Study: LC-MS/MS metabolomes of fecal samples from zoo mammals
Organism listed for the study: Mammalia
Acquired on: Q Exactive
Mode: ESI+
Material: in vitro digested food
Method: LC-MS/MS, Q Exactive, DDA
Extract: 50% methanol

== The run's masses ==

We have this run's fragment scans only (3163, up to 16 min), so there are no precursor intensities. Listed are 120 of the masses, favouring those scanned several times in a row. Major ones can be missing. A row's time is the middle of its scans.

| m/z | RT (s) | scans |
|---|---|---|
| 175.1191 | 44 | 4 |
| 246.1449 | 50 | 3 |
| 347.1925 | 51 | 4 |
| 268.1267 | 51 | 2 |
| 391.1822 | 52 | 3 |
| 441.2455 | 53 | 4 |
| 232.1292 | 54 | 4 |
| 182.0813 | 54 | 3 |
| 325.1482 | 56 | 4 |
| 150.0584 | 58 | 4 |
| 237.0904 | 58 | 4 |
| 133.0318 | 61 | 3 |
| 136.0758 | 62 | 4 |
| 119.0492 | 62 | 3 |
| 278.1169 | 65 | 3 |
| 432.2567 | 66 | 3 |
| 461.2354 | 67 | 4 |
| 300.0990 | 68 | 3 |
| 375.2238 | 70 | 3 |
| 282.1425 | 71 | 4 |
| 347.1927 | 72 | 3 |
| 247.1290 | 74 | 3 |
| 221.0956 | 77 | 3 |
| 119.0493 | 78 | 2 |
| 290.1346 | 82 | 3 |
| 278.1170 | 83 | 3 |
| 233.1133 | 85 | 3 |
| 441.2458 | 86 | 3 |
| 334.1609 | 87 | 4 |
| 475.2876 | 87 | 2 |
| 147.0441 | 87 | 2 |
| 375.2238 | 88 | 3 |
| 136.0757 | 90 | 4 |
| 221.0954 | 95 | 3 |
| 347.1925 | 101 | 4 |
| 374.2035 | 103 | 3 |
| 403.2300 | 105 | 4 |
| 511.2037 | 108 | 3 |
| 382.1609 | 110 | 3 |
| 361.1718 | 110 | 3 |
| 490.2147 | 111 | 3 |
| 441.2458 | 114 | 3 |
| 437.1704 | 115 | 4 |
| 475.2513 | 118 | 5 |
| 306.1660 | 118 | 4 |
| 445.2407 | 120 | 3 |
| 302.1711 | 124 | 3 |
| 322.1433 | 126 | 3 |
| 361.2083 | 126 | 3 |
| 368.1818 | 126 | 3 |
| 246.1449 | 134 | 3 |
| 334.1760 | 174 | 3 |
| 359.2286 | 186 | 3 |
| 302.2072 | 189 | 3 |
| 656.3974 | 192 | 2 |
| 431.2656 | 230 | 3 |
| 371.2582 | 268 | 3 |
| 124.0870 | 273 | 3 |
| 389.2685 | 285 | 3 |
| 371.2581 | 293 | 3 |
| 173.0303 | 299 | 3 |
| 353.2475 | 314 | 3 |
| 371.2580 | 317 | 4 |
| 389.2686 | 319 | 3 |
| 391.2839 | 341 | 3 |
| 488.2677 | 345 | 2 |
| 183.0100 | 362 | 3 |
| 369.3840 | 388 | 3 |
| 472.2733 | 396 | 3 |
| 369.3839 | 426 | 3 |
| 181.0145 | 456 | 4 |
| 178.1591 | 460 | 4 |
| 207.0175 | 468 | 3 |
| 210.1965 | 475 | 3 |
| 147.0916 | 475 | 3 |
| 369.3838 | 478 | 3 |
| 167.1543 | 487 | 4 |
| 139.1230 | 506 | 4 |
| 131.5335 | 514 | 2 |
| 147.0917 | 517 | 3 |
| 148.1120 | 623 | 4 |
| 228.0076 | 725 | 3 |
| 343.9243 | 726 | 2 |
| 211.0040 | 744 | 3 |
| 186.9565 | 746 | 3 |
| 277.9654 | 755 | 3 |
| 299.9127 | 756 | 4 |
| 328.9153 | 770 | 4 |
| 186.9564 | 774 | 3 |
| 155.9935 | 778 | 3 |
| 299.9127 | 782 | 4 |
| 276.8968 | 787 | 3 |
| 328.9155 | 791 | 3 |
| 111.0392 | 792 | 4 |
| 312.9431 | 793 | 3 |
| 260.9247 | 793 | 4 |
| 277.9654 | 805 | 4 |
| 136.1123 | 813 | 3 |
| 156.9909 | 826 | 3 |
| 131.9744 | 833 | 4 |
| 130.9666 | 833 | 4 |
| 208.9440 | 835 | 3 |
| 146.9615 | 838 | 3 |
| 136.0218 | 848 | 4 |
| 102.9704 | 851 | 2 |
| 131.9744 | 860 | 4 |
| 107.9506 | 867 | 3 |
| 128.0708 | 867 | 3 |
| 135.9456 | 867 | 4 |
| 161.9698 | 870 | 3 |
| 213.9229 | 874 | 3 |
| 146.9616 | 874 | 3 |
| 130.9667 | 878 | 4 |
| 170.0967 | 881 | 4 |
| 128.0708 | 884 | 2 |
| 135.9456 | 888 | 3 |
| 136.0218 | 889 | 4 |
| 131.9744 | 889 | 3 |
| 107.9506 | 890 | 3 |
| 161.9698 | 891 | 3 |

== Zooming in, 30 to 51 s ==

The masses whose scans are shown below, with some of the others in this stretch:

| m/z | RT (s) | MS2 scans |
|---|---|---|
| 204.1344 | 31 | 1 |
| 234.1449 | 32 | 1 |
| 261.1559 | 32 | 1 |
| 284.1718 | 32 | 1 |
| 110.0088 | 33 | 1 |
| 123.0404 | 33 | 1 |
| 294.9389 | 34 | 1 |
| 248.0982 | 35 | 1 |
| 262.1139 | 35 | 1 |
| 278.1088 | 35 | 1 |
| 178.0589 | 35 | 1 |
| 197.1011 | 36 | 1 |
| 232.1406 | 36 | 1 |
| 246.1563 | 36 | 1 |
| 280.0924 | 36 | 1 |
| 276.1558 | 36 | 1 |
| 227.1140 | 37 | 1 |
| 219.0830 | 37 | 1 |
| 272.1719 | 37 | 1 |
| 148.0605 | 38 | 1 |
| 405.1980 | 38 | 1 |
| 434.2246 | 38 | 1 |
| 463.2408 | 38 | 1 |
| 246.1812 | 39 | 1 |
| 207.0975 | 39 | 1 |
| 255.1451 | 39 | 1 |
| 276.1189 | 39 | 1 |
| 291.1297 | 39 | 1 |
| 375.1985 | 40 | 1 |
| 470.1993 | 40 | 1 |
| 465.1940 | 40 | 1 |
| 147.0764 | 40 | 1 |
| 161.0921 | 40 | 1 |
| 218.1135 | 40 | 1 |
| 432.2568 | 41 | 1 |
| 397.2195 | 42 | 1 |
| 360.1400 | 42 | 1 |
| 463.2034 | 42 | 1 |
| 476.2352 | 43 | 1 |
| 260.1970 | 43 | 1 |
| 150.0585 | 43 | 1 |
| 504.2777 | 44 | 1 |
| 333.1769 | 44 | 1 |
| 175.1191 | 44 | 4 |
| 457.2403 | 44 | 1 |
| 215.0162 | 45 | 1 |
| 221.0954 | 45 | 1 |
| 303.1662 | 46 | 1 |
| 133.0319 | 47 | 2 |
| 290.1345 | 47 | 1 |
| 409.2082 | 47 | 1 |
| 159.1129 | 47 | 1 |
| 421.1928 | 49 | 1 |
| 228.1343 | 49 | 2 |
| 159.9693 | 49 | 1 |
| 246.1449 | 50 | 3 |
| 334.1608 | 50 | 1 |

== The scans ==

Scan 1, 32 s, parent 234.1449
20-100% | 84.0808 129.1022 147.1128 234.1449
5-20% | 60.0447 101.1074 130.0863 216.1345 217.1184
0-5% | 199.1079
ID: Likely Seryl-lysine, NCCCCC(NC(=O)C(N)CO)C(=O)O or a close isomer (C9H19N3O4, [M+H]+). (p = 0.78). Likely class: Carboxylic acids and derivatives.
Assigned peaks: 60.0447 C2H6NO+; 84.0808 C5H10N+; 101.1074 C5H13N2+; 129.1022 C6H13N2O+; 130.0863 C6H12NO2+; 147.1128 C6H15N2O2+; 216.1345 C9H18N3O3+; 217.1184 C9H17N2O4+; 234.1449 C9H20N3O4+ (precursor)

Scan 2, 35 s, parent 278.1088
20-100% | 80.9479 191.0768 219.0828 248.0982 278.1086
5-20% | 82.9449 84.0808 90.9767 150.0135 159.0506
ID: Elutes with scan 1, and together they fit one molecule, C9H19N3O4, as [M+H]+ there and [M+2Na-H]+ here. Without that clue: Mass differences fit CH2O to 248.0982.

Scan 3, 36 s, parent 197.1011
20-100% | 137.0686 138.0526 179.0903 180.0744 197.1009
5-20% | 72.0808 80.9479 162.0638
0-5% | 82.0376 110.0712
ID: Neutral formula C6H14N4O2 ([M+Na]+); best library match Arginine, SMILES N=C(N)NCCCC(N)C(=O)O. Class: Organic acids and derivatives > Carboxylic acids and derivatives.
Assigned peaks: 110.0712 C5H8N3+; 137.0686 C5H10N2NaO+; 138.0526 C5H9NNaO2+; 179.0903 C6H12N4NaO+; 180.0744 C6H11N3NaO2+; 197.1009 C6H14N4NaO2+ (precursor)

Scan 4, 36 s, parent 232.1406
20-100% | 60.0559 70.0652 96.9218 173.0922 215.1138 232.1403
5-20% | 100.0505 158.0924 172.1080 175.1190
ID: Tentatively Gly-Arg, N=C(N)NCCCC(NC(=O)CN)C(=O)O or a related isomer (C8H17N5O3, [M+H]+). (p = 0.63). Likely class: Carboxylic acids and derivatives.
Assigned peaks: 70.0652 C4H8N+; 100.0505 C3H6N3O+; 158.0924 C6H12N3O2+; 172.1080 C7H14N3O2+; 173.0922 C7H13N2O3+; 175.1190 C6H15N4O2+; 215.1138 C8H15N4O3+; 232.1403 C8H18N5O3+ (precursor)

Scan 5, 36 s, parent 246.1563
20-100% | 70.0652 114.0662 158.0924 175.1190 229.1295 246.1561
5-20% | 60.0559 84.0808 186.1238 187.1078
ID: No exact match. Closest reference: 2-(2-amino-5-carbamimidamidopentanamido)-3-methylpentanoic acid, CCC(C)C(NC(=O)C(N)CCCN=C(N)N)C(=O)O ([M+H]+ 288.2030), shifted by -42.0470 (-C3H6). So [M+H]+ of C9H19N5O3. The scaffold is a hypothesis.
Assigned peaks: 70.0652 C4H8N+; 84.0808 C5H10N+; 114.0662 C4H8N3O+; 158.0924 C6H12N3O2+; 175.1190 C6H15N4O2+; 186.1238 C8H16N3O2+; 187.1078 C8H15N2O3+; 229.1295 C9H17N4O3+; 246.1561 C9H20N5O3+ (precursor)

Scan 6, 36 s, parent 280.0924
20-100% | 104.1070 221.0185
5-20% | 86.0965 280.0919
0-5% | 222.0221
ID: C8H20NO6P, seen as [M+Na]+; assigned to Glycero-3-phosphocholine, C[N+](C)(C)CCOP(=O)([O-])OCC(O)CO. (p = 0.98). Likely class: Glycerophospholipids.
Chance of each structure for C8H20NO6P [M+Na]+: Glycero-3-phosphocholine, C[N+](C)(C)CCOP(=O)([O-])OCC(O)CO: 98%; something else: 2%
Assigned peaks: 86.0965 C5H12N+; 104.1070 C5H14NO+ choline; 221.0185 C5H11NaO6P+; 280.0919 C8H20NNaO6P+ (precursor)

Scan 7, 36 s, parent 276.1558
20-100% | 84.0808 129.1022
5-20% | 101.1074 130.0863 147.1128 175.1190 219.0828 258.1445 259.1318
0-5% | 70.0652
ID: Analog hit: Lysyl-serine | NCCCCC(N)C(=O)NC(CO)C(=O)O | [M+H]+ | delta +42.0106 | +C2H2O. Likely C11H21N3O5, observed as [M+H]+. Treat the relationship as a lead only.
Assigned peaks: 84.0808 C5H10N+; 101.1074 C5H13N2+; 129.1022 C6H13N2O+; 130.0863 C6H12NO2+; 147.1128 C6H15N2O2+; 258.1445 C11H20N3O4+

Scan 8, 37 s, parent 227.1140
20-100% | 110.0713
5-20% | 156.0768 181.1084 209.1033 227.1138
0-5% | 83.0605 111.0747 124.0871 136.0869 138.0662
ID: Ion formula C9H15N4O3+; adduct and structure open. (p = 1.00). Likely class: Carboxylic acids and derivatives.
Assigned peaks: 110.0713 C5H8N3+; 156.0768 C6H10N3O2+; 181.1084 C8H13N4O+; 209.1033 C9H13N4O2+; 227.1138 C9H15N4O3+ (precursor)

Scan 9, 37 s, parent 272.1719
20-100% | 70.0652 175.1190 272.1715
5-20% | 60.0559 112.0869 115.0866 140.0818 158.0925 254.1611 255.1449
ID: Level 3: C11H21N5O3 | [M+H]+ | Prolylarginine or isomer | N=C(N)NCCCC(NC(=O)C1CCCN1)C(=O)O. Compound class: Organic acids and derivatives > Carboxylic acids and derivatives.
Assigned peaks: 70.0652 C4H8N+; 112.0869 C5H10N3+; 115.0866 C5H11N2O+; 140.0818 C6H10N3O+; 158.0925 C6H12N3O2+; 175.1190 C6H15N4O2+; 254.1611 C11H20N5O2+; 255.1449 C11H19N4O3+; 272.1715 C11H22N5O3+ (precursor)

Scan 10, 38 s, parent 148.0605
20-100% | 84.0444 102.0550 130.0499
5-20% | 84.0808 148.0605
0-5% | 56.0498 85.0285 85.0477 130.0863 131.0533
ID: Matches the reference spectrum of glutamic acid. Formula C5H9NO4, ion [M+H]+, structure NC(CCC(=O)O)C(=O)O.
Assigned peaks: 56.0498 C3H6N+; 84.0444 C4H6NO+; 85.0285 C4H5O2+; 102.0550 C4H8NO2+; 130.0499 C5H8NO3+; 148.0605 C5H10NO4+ (precursor)

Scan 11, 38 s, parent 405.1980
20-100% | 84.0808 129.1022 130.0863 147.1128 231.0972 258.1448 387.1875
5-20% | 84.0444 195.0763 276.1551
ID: Ion C16H29N4O8+, likely [M+H]+ of C16H28N4O8; structure open. (p = 0.99). Likely class: Polypeptides.
Assigned peaks: 84.0444 C4H6NO+; 84.0808 C5H10N+; 129.1022 C6H13N2O+; 130.0863 C6H12NO2+; 147.1128 C6H15N2O2+; 195.0763 C9H11N2O3+; 231.0972 C9H15N2O5+; 258.1448 C11H20N3O4+; 276.1551 C11H22N3O5+; 387.1875 C16H27N4O7+

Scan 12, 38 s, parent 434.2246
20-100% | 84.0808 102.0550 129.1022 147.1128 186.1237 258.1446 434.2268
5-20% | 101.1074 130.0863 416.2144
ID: Ion C17H32N5O8+, likely [M+H]+ of C17H31N5O8; structure open. (p = 0.76).
Assigned peaks: 84.0808 C5H10N+; 101.1074 C5H13N2+; 102.0550 C4H8NO2+; 129.1022 C6H13N2O+; 130.0863 C6H12NO2+; 147.1128 C6H15N2O2+; 186.1237 C8H16N3O2+; 258.1446 C11H20N3O4+; 416.2144 C17H30N5O7+; 434.2268 C17H32N5O8+ (precursor)

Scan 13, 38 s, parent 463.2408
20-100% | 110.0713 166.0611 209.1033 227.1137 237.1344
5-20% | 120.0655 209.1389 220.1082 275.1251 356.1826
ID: Ion C20H31N8O5+, likely [M+H]+ of C20H30N8O5; structure open. (p = 0.79).
Assigned peaks: 110.0713 C5H8N3+; 120.0655 C4H10NO3+; 166.0611 C7H8N3O2+; 209.1033 C9H13N4O2+; 220.1082 C11H14N3O2+; 227.1137 C9H15N4O3+; 237.1344 C11H17N4O2+; 275.1251 C12H15N6O2+; 356.1826 C17H22N7O2+

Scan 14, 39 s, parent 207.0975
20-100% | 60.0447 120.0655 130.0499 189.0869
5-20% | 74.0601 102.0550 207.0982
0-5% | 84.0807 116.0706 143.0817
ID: Likely Serinylthreonine, CC(O)C(NC(=O)C(N)CO)C(=O)O or a close isomer (C7H14N2O5, [M+H]+). (p = 0.71). Likely class: Carboxylic acids and derivatives.
Assigned peaks: 60.0447 C2H6NO+; 74.0601 C3H8NO+; 102.0550 C4H8NO2+; 116.0706 C5H10NO2+; 120.0655 C4H10NO3+; 130.0499 C5H8NO3+; 189.0869 C7H13N2O4+; 207.0982 C7H15N2O5+ (precursor)

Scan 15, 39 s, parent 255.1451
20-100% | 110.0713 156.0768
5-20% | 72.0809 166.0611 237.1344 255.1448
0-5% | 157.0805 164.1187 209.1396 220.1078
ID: Appears at about the same time as scan 9, and together they fit one molecule, C11H21N5O3, as [M+H]+ there and [M+H-NH3]+ here. That would make the ion C11H19N4O3+.
Assigned peaks: 72.0809 C4H10N+; 110.0713 C5H8N3+; 156.0768 C6H10N3O2+; 166.0611 C7H8N3O2+; 237.1344 C11H17N4O2+; 255.1448 C11H19N4O3+ (precursor)

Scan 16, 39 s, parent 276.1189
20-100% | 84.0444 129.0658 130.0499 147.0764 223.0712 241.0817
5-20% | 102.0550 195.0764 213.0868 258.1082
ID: Ion formula C10H18N3O6+; adduct and structure open. (p = 1.00). Likely class: Carboxylic acids and derivatives.
Assigned peaks: 84.0444 C4H6NO+; 102.0550 C4H8NO2+; 129.0658 C5H9N2O2+; 130.0499 C5H8NO3+; 147.0764 C5H11N2O3+; 195.0764 C9H11N2O3+; 213.0868 C9H13N2O4+; 223.0712 C10H11N2O4+; 241.0817 C10H13N2O5+; 258.1082 C10H16N3O5+

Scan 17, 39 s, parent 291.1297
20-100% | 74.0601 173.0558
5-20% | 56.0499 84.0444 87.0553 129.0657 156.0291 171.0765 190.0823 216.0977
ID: Likely Thr-Asn-Gly, CC(O)C(N)C(=O)NC(CC(N)=O)C(=O)NCC(=O)O or a close isomer (C10H18N4O6, [M+H]+). (p = 0.74).
Assigned peaks: 56.0499 C3H6N+; 74.0601 C3H8NO+; 84.0444 C4H6NO+; 87.0553 C3H7N2O+; 129.0657 C5H9N2O2+; 156.0291 C6H6NO4+; 171.0765 C7H11N2O3+; 173.0558 C6H9N2O4+; 190.0823 C6H12N3O4+; 216.0977 C8H14N3O4+

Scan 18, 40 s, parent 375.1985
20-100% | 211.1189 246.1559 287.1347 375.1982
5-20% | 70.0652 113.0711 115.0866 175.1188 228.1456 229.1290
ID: Ion C14H27N6O6+, likely [M+H]+ of C14H26N6O6; structure open. (p = 1.00).
Chance of each structure for C14H26N6O6 [M+H]+: Ala-Arg-Glu, CC(N)C(=O)NC(CCCN=C(N)N)C(=O)NC(CCC(=O)O)C(=O)O: 44%; something else: 56%
Assigned peaks: 70.0652 C4H8N+; 113.0711 C5H9N2O+; 115.0866 C5H11N2O+; 175.1188 C6H15N4O2+; 211.1189 C9H15N4O2+; 228.1456 C9H18N5O2+; 229.1290 C9H17N4O3+; 246.1559 C9H20N5O3+; 287.1347 C11H19N4O5+; 375.1982 C14H27N6O6+ (precursor)

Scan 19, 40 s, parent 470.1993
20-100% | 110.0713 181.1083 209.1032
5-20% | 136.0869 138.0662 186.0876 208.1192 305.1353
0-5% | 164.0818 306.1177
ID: Ion C18H28N7O8+, likely [M+H]+ of C18H27N7O8; structure open. (p = 0.77). Likely class: Polypeptides.
Assigned peaks: 110.0713 C5H8N3+; 136.0869 C7H10N3+; 138.0662 C6H8N3O+; 164.0818 C8H10N3O+; 181.1083 C8H13N4O+; 186.0876 C7H12N3O3+; 208.1192 C9H14N5O+; 209.1032 C9H13N4O2+; 306.1177 C12H20NO8+

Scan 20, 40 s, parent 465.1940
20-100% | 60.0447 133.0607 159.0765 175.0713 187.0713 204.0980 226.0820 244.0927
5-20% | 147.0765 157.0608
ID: Small ions: 159.0765 C6H11N2O3+, 157.0608 C6H9N2O3+, 147.0765 C5H11N2O3+, 60.0447 C2H6NO+.

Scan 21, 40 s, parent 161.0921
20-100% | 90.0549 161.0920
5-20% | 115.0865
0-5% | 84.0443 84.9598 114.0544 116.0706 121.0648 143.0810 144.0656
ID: Likely alanyl-L-alanine, CC(N)C(=O)NC(C)C(=O)O or a close isomer (C6H12N2O3, [M+H]+). (p = 0.74). Likely class: Carboxylic acids and derivatives.
Assigned peaks: 90.0549 C3H8NO2+; 115.0865 C5H11N2O+; 161.0920 C6H13N2O3+ (precursor)

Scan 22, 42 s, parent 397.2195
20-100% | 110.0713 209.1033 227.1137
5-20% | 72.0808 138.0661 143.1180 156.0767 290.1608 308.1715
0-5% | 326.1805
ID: Ion C17H29N6O5+, likely [M+H]+ of C17H28N6O5; structure open. (p = 0.98). Likely class: Polypeptides.
Chance of each structure for C17H28N6O5 [M+H]+: CC(C)CC(NC(=O)CN)C(=O)NC(Cc1cnc[nH]1)C(=O)NC(C)C(=O)O (in silico): 12%; CCC(C)C(NC(=O)CN)C(=O)NC(Cc1cnc[nH]1)C(=O)NC(C)C(=O)O (in silico): 10%; something else: 78%
Assigned peaks: 72.0808 C4H10N+; 110.0713 C5H8N3+; 138.0661 C6H8N3O+; 143.1180 C7H15N2O+; 156.0767 C6H10N3O2+; 209.1033 C9H13N4O2+; 227.1137 C9H15N4O3+; 290.1608 C14H20N5O2+; 308.1715 C14H22N5O3+

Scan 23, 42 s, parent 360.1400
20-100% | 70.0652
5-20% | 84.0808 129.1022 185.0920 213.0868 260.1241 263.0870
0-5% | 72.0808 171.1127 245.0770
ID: Ion C14H22N3O8+, likely [M+H]+ of C14H21N3O8; structure open. (p = 0.98). Likely class: Peptidomimetics.
Chance of each structure for C14H21N3O8 [M+H]+: Pro-Asp-Glu, O=C(O)CCC(NC(=O)C(CC(=O)O)NC(=O)C1CCCN1)C(=O)O: 28%; something else: 72%
Assigned peaks: 70.0652 C4H8N+; 72.0808 C4H10N+; 84.0808 C5H10N+; 129.1022 C6H13N2O+; 171.1127 C8H15N2O2+; 185.0920 C8H13N2O3+; 213.0868 C9H13N2O4+; 260.1241 C10H18N3O5+; 263.0870 C9H15N2O7+

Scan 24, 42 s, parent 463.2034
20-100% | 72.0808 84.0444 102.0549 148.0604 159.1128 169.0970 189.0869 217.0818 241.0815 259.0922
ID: Ion C18H31N4O10+, likely [M+H]+ of C18H30N4O10; structure open. (p = 1.00). Likely class: Polypeptides.
Chance of each structure for C18H30N4O10 [M+H]+: CC(C)C(N)C(=O)NC(CO)C(=O)NC(CCC(=O)O)C(=O)NC(CCC(=O)O)C(=O)O (in silico): 18%; something else: 82%
Assigned peaks: 72.0808 C4H10N+; 84.0444 C4H6NO+; 102.0549 C4H8NO2+; 148.0604 C5H10NO4+; 159.1128 C7H15N2O2+; 169.0970 C8H13N2O2+; 189.0869 C7H13N2O4+; 217.0818 C8H13N2O5+; 241.0815 C10H13N2O5+; 259.0922 C10H15N2O6+

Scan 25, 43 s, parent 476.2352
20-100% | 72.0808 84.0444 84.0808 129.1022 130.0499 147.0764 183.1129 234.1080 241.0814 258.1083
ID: Ion C19H34N5O9+, likely [M+H]+ of C19H33N5O9; structure open. (p = 0.97).
Assigned peaks: 72.0808 C4H10N+; 84.0444 C4H6NO+; 84.0808 C5H10N+; 129.1022 C6H13N2O+; 130.0499 C5H8NO3+; 147.0764 C5H11N2O3+; 183.1129 C9H15N2O2+; 234.1080 C8H16N3O5+; 241.0814 C10H13N2O5+; 258.1083 C10H16N3O5+

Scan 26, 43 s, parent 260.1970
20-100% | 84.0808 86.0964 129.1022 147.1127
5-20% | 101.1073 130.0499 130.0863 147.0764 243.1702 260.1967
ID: H-Lys-Leu-OH, CC(C)CC(NC(=O)C(N)CCCCN)C(=O)O or a close isomer (C12H25N3O3, [M+H]+). (p = 0.94). Likely class: Carboxylic acids and derivatives.
Chance of each structure for C12H25N3O3 [M+H]+: H-Lys-Leu-OH, CC(C)CC(NC(=O)C(N)CCCCN)C(=O)O: 28%; Lysyl-Isoleucine, CCC(C)C(NC(=O)C(N)CCCCN)C(=O)O: 4%; something else: 68%
Assigned peaks: 84.0808 C5H10N+; 86.0964 C5H12N+; 101.1073 C5H13N2+; 129.1022 C6H13N2O+; 130.0499 C5H8NO3+; 130.0863 C6H12NO2+; 147.0764 C5H11N2O3+; 147.1127 C6H15N2O2+; 243.1702 C12H23N2O3+; 260.1967 C12H26N3O3+ (precursor)

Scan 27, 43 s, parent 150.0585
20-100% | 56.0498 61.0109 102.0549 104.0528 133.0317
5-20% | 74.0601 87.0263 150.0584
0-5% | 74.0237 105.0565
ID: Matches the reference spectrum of Methionine. Formula C5H11NO2S, ion [M+H]+, structure CSCCC(N)C(=O)O. (Organic acids and derivatives / Carboxylic acids and derivatives).
Assigned peaks: 56.0498 C3H6N+; 61.0109 C2H5S+; 74.0237 C2H4NO2+; 74.0601 C3H8NO+; 87.0263 C4H7S+; 102.0549 C4H8NO2+; 104.0528 C4H10NS+; 133.0317 C5H9O2S+; 150.0584 C5H12NO2S+ (precursor)

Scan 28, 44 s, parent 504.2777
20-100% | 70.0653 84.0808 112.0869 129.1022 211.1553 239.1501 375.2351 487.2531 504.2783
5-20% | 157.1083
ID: Ion C20H38N7O8+, likely [M+H]+ of C20H37N7O8; structure open. (p = 0.96).
Chance of each structure for C20H37N7O8 [M+H]+: CC(C)C(NC(=O)C(N)CCCNC(=N)N)C(=O)NC(C(=O)NC(CCC(=O)O)C(=O)O)C(C)O (in silico): 20%; something else: 80%
Assigned peaks: 70.0653 C4H8N+; 84.0808 C5H10N+; 112.0869 C5H10N3+; 129.1022 C6H13N2O+; 157.1083 C6H13N4O+; 211.1553 C10H19N4O+; 239.1501 C11H19N4O2+; 375.2351 C15H31N6O5+; 504.2783 C20H38N7O8+ (precursor)

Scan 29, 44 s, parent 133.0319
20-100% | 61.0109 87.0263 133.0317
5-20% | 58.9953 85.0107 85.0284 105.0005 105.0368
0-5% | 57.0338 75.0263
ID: Appears at about the same time as scan 27, and together they fit one molecule, C5H11NO2S, as [M+H]+ there and [M+H-NH3]+ here. So this ion is probably C5H9O2S+.
Assigned peaks: 57.0338 C3H5O+; 58.9953 C2H3S+; 61.0109 C2H5S+; 75.0263 C3H7S+; 85.0107 C4H5S+; 85.0284 C4H5O2+; 87.0263 C4H7S+; 105.0005 C3H5O2S+; 105.0368 C4H9OS+; 133.0317 C5H9O2S+ (precursor)

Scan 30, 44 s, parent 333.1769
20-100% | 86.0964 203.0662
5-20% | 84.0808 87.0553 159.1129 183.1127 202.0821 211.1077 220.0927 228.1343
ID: Ion C13H25N4O6+, likely [M+H]+ of C13H24N4O6; structure open. (p = 0.99). Likely class: Polypeptides.
Assigned peaks: 84.0808 C5H10N+; 86.0964 C5H12N+; 87.0553 C3H7N2O+; 159.1129 C7H15N2O2+; 183.1127 C9H15N2O2+; 202.0821 C7H12N3O4+; 203.0662 C7H11N2O5+; 211.1077 C10H15N2O3+; 220.0927 C7H14N3O5+; 228.1343 C10H18N3O3+

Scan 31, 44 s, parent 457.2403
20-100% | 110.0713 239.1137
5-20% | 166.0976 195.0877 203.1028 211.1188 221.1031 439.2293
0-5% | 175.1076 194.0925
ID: Ion C19H33N6O7+, likely [M+H]+ of C19H32N6O7; structure open. (p = 1.00).
Chance of each structure for C19H32N6O7 [M+H]+: CC(C)C(NC(=O)C(NC(=O)C(NC(=O)C(N)Cc1cnc[nH]1)C(C)O)C(C)O)C(=O)O (in silico): 20%; something else: 80%
Assigned peaks: 110.0713 C5H8N3+; 166.0976 C8H12N3O+; 175.1076 C7H15N2O3+; 194.0925 C9H12N3O2+; 195.0877 C8H11N4O2+; 203.1028 C8H15N2O4+; 211.1188 C9H15N4O2+; 221.1031 C10H13N4O2+; 239.1137 C10H15N4O3+; 439.2293 C19H31N6O6+

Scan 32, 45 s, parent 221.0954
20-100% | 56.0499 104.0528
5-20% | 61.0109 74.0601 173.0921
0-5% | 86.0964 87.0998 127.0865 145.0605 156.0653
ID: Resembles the [M+H]+ spectrum of Met-Leu (CSCCC(N)C(=O)NC(CC(C)C)C(=O)O, m/z 263.1424); the precursor differs by -C3H6. That gives C8H16N2O3S ([M+H]+).
Assigned peaks: 56.0499 C3H6N+; 61.0109 C2H5S+; 74.0601 C3H8NO+; 86.0964 C5H12N+; 104.0528 C4H10NS+; 127.0865 C6H11N2O+; 156.0653 C7H10NO3+; 173.0921 C7H13N2O3+

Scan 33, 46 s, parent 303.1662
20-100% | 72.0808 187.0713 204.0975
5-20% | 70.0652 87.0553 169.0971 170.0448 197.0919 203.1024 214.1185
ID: Ion C12H23N4O5+, likely [M+H]+ of C12H22N4O5; structure open. (p = 1.00).
Chance of each structure for C12H22N4O5 [M+H]+: Val-Asn-Ala, CC(NC(=O)C(CC(N)=O)NC(=O)C(N)C(C)C)C(=O)O: 55%; something else: 45%
Assigned peaks: 70.0652 C4H8N+; 72.0808 C4H10N+; 87.0553 C3H7N2O+; 169.0971 C8H13N2O2+; 170.0448 C7H8NO4+; 187.0713 C7H11N2O4+; 197.0919 C9H13N2O3+; 203.1024 C8H15N2O4+; 204.0975 C7H14N3O4+; 214.1185 C9H16N3O3+

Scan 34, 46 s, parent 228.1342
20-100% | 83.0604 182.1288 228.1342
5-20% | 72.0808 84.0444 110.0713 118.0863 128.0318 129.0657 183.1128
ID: Ion formula C10H18N3O3+; adduct and structure open. (p = 0.95). Likely class: Carboxylic acids and derivatives.
Assigned peaks: 72.0808 C4H10N+; 83.0604 C4H7N2+; 84.0444 C4H6NO+; 110.0713 C5H8N3+; 118.0863 C5H12NO2+; 129.0657 C5H9N2O2+; 182.1288 C9H16N3O+; 183.1128 C9H15N2O2+; 228.1342 C10H18N3O3+ (precursor)

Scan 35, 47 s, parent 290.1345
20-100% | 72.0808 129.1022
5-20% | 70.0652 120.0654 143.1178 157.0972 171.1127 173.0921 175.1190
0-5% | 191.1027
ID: Ion C11H20N3O6+, likely [M+H]+ of C11H19N3O6; structure open. (p = 0.95).
Chance of each structure for C11H19N3O6 [M+H]+: Gly-Val-Asp, CC(C)C(NC(=O)CN)C(=O)NC(CC(=O)O)C(=O)O: 37%; something else: 63%
Assigned peaks: 70.0652 C4H8N+; 72.0808 C4H10N+; 120.0654 C4H10NO3+; 129.1022 C6H13N2O+; 143.1178 C7H15N2O+; 157.0972 C7H13N2O2+; 171.1127 C8H15N2O2+; 173.0921 C7H13N2O3+; 191.1027 C7H15N2O4+

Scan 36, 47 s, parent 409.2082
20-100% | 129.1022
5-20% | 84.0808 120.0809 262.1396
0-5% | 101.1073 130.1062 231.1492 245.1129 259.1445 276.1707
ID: Tentatively Phe-Lys-Asp, NCCCCC(NC(=O)C(N)Cc1ccccc1)C(=O)NC(CC(=O)O)C(=O)O or a related isomer (C19H28N4O6, [M+H]+). (p = 0.53). Likely class: Polypeptides.
Chance of each structure for C19H28N4O6 [M+H]+: Phe-Lys-Asp, NCCCCC(NC(=O)C(N)Cc1ccccc1)C(=O)NC(CC(=O)O)C(=O)O: 41%; something else: 59%
Assigned peaks: 84.0808 C5H10N+; 120.0809 C8H10N+; 129.1022 C6H13N2O+; 262.1396 C10H20N3O5+

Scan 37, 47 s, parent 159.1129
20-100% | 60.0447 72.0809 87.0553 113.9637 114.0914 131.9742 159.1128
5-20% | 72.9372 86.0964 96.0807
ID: Tentative composition C7H15N2O2+. May be an in-source fragment. (p = 0.86).
Assigned peaks: 60.0447 C2H6NO+; 72.0809 C4H10N+; 86.0964 C5H12N+; 87.0553 C3H7N2O+; 96.0807 C6H10N+; 114.0914 C6H12NO+; 159.1128 C7H15N2O2+ (precursor)

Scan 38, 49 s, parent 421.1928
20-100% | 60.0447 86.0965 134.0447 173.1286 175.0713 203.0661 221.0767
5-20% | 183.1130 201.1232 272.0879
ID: Ion C16H29N4O9+, likely [M+H]+ of C16H28N4O9; structure open. (p = 1.00). Likely class: Polypeptides.
Chance of each structure for C16H28N4O9 [M+H]+: CC(C)CC(N)C(=O)NC(CO)C(=O)NC(CO)C(=O)NC(CC(=O)O)C(=O)O (in silico): 14%; CCC(C)C(N)C(=O)NC(CO)C(=O)NC(CO)C(=O)NC(CC(=O)O)C(=O)O (in silico): 6%; something else: 80%
Assigned peaks: 60.0447 C2H6NO+; 86.0965 C5H12N+; 134.0447 C4H8NO4+; 173.1286 C8H17N2O2+; 175.0713 C6H11N2O4+; 183.1130 C9H15N2O2+; 201.1232 C9H17N2O3+; 203.0661 C7H11N2O5+; 221.0767 C7H13N2O6+; 272.0879 C10H14N3O6+

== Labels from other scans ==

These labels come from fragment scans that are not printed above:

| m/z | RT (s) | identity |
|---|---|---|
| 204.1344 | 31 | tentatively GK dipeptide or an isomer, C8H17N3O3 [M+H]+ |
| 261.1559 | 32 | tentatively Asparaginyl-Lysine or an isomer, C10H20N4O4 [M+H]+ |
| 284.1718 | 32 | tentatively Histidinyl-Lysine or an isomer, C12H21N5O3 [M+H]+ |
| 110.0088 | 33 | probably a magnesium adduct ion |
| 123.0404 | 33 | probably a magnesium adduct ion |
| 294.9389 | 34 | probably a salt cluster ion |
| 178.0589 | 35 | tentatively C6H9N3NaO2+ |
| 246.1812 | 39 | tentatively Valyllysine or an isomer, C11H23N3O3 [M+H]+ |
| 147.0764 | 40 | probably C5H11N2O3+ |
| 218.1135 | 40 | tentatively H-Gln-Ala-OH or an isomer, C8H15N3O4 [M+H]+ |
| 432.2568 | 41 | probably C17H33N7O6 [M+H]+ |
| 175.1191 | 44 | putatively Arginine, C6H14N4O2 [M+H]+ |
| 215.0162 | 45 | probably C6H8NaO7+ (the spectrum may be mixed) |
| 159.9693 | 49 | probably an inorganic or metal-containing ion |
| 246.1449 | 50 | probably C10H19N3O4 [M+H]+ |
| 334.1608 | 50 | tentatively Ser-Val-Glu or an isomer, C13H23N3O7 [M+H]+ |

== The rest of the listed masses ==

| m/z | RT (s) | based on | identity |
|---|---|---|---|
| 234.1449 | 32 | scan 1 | likely Seryl-lysine or an isomer, C9H19N3O4 [M+H]+ |
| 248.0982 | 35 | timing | probably [M+2Na-H]+ of the molecule that gives 204.1344 (tentatively GK dipeptide or an isomer) |
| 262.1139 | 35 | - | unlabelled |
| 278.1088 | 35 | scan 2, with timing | probably [M+2Na-H]+ of the molecule that gives 234.1449 (likely Seryl-lysine or an isomer) |
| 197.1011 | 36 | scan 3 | putatively Arginine, C6H14N4O2 [M+Na]+ |
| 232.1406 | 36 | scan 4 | tentatively Gly-Arg or an isomer, C8H17N5O3 [M+H]+ |
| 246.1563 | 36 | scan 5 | probably C9H19N5O3 [M+H]+ |
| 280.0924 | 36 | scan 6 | Glycero-3-phosphocholine, C8H20NO6P [M+Na]+ |
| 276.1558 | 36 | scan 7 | probably C11H21N3O5 [M+H]+ |
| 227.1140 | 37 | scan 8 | C9H15N4O3+ |
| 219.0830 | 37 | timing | probably [M+2Na-H]+ of the molecule that gives 197.1011 (putatively Arginine) |
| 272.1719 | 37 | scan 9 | tentatively Prolylarginine or an isomer, C11H21N5O3 [M+H]+ |
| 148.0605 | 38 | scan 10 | putatively glutamic acid, C5H9NO4 [M+H]+ |
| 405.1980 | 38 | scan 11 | probably C16H28N4O8 [M+H]+ |
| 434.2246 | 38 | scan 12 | probably C17H31N5O8 [M+H]+ |
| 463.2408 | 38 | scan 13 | probably C20H30N8O5 [M+H]+ |
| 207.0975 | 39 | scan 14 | likely Serinylthreonine or an isomer, C7H14N2O5 [M+H]+ |
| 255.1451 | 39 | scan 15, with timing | probably [M+H-NH3]+ of the molecule that gives 272.1719 (tentatively Prolylarginine or an isomer) |
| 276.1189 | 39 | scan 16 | C10H18N3O6+ |
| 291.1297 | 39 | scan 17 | likely Thr-Asn-Gly or an isomer, C10H18N4O6 [M+H]+ |
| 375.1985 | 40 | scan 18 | probably C14H26N6O6 [M+H]+ |
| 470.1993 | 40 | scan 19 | probably C18H27N7O8 [M+H]+ |
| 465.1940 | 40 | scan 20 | unlabelled |
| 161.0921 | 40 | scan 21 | likely alanyl-L-alanine or an isomer, C6H12N2O3 [M+H]+ |
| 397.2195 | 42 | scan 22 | probably C17H28N6O5 [M+H]+ |
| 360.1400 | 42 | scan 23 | probably C14H21N3O8 [M+H]+ |
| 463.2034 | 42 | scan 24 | probably C18H30N4O10 [M+H]+ |
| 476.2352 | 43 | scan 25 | probably C19H33N5O9 [M+H]+ |
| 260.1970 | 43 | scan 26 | H-Lys-Leu-OH or an isomer, C12H25N3O3 [M+H]+ |
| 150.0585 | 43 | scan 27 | putatively Methionine, C5H11NO2S [M+H]+ |
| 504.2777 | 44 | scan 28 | probably C20H37N7O8 [M+H]+ |
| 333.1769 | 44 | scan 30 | probably C13H24N4O6 [M+H]+ |
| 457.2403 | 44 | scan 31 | probably C19H32N6O7 [M+H]+ |
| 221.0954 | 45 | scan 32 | probably C8H16N2O3S [M+H]+ |
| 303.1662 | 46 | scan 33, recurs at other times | probably C12H22N4O5 [M+H]+ (perhaps background, or a peak's tail) |
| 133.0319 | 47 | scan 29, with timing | probably [M+H-NH3]+ of the molecule that gives 150.0585 (putatively Methionine) |
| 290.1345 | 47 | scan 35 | probably C11H19N3O6 [M+H]+ |
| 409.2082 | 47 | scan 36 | tentatively Phe-Lys-Asp or an isomer, C19H28N4O6 [M+H]+ |
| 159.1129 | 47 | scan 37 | tentatively C7H15N2O2+ |
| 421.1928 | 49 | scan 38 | probably C16H28N4O9 [M+H]+ |
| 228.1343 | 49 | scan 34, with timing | probably [M+H-H2O]+ of the molecule that gives 246.1449 (C10H19N3O4) |

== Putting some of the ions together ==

- At 31 s, 2 masses probably come from one molecule, tentatively GK dipeptide or an isomer (C8H17N3O3): 204.1344 [M+H]+ and 248.0982 [M+2Na-H]+.
- At 32 s, 2 masses probably come from one molecule, likely Seryl-lysine or an isomer (C9H19N3O4): 234.1449 [M+H]+ and 278.1088 [M+2Na-H]+.
- At 36 s, 2 masses probably come from one molecule, putatively Arginine (C6H14N4O2): 197.1011 [M+Na]+ and 219.0830 [M+2Na-H]+.
- At 37 s, 2 masses probably come from one molecule, tentatively Prolylarginine or an isomer (C11H21N5O3): 272.1719 [M+H]+ and 255.1451 [M+H-NH3]+.
- At 43 s, 2 masses probably come from one molecule, putatively Methionine (C5H11NO2S): 150.0585 [M+H]+ and 133.0319 [M+H-NH3]+.
- At 50 s, 2 masses probably come from one molecule, C10H19N3O4: 246.1449 [M+H]+ and 228.1343 [M+H-H2O]+.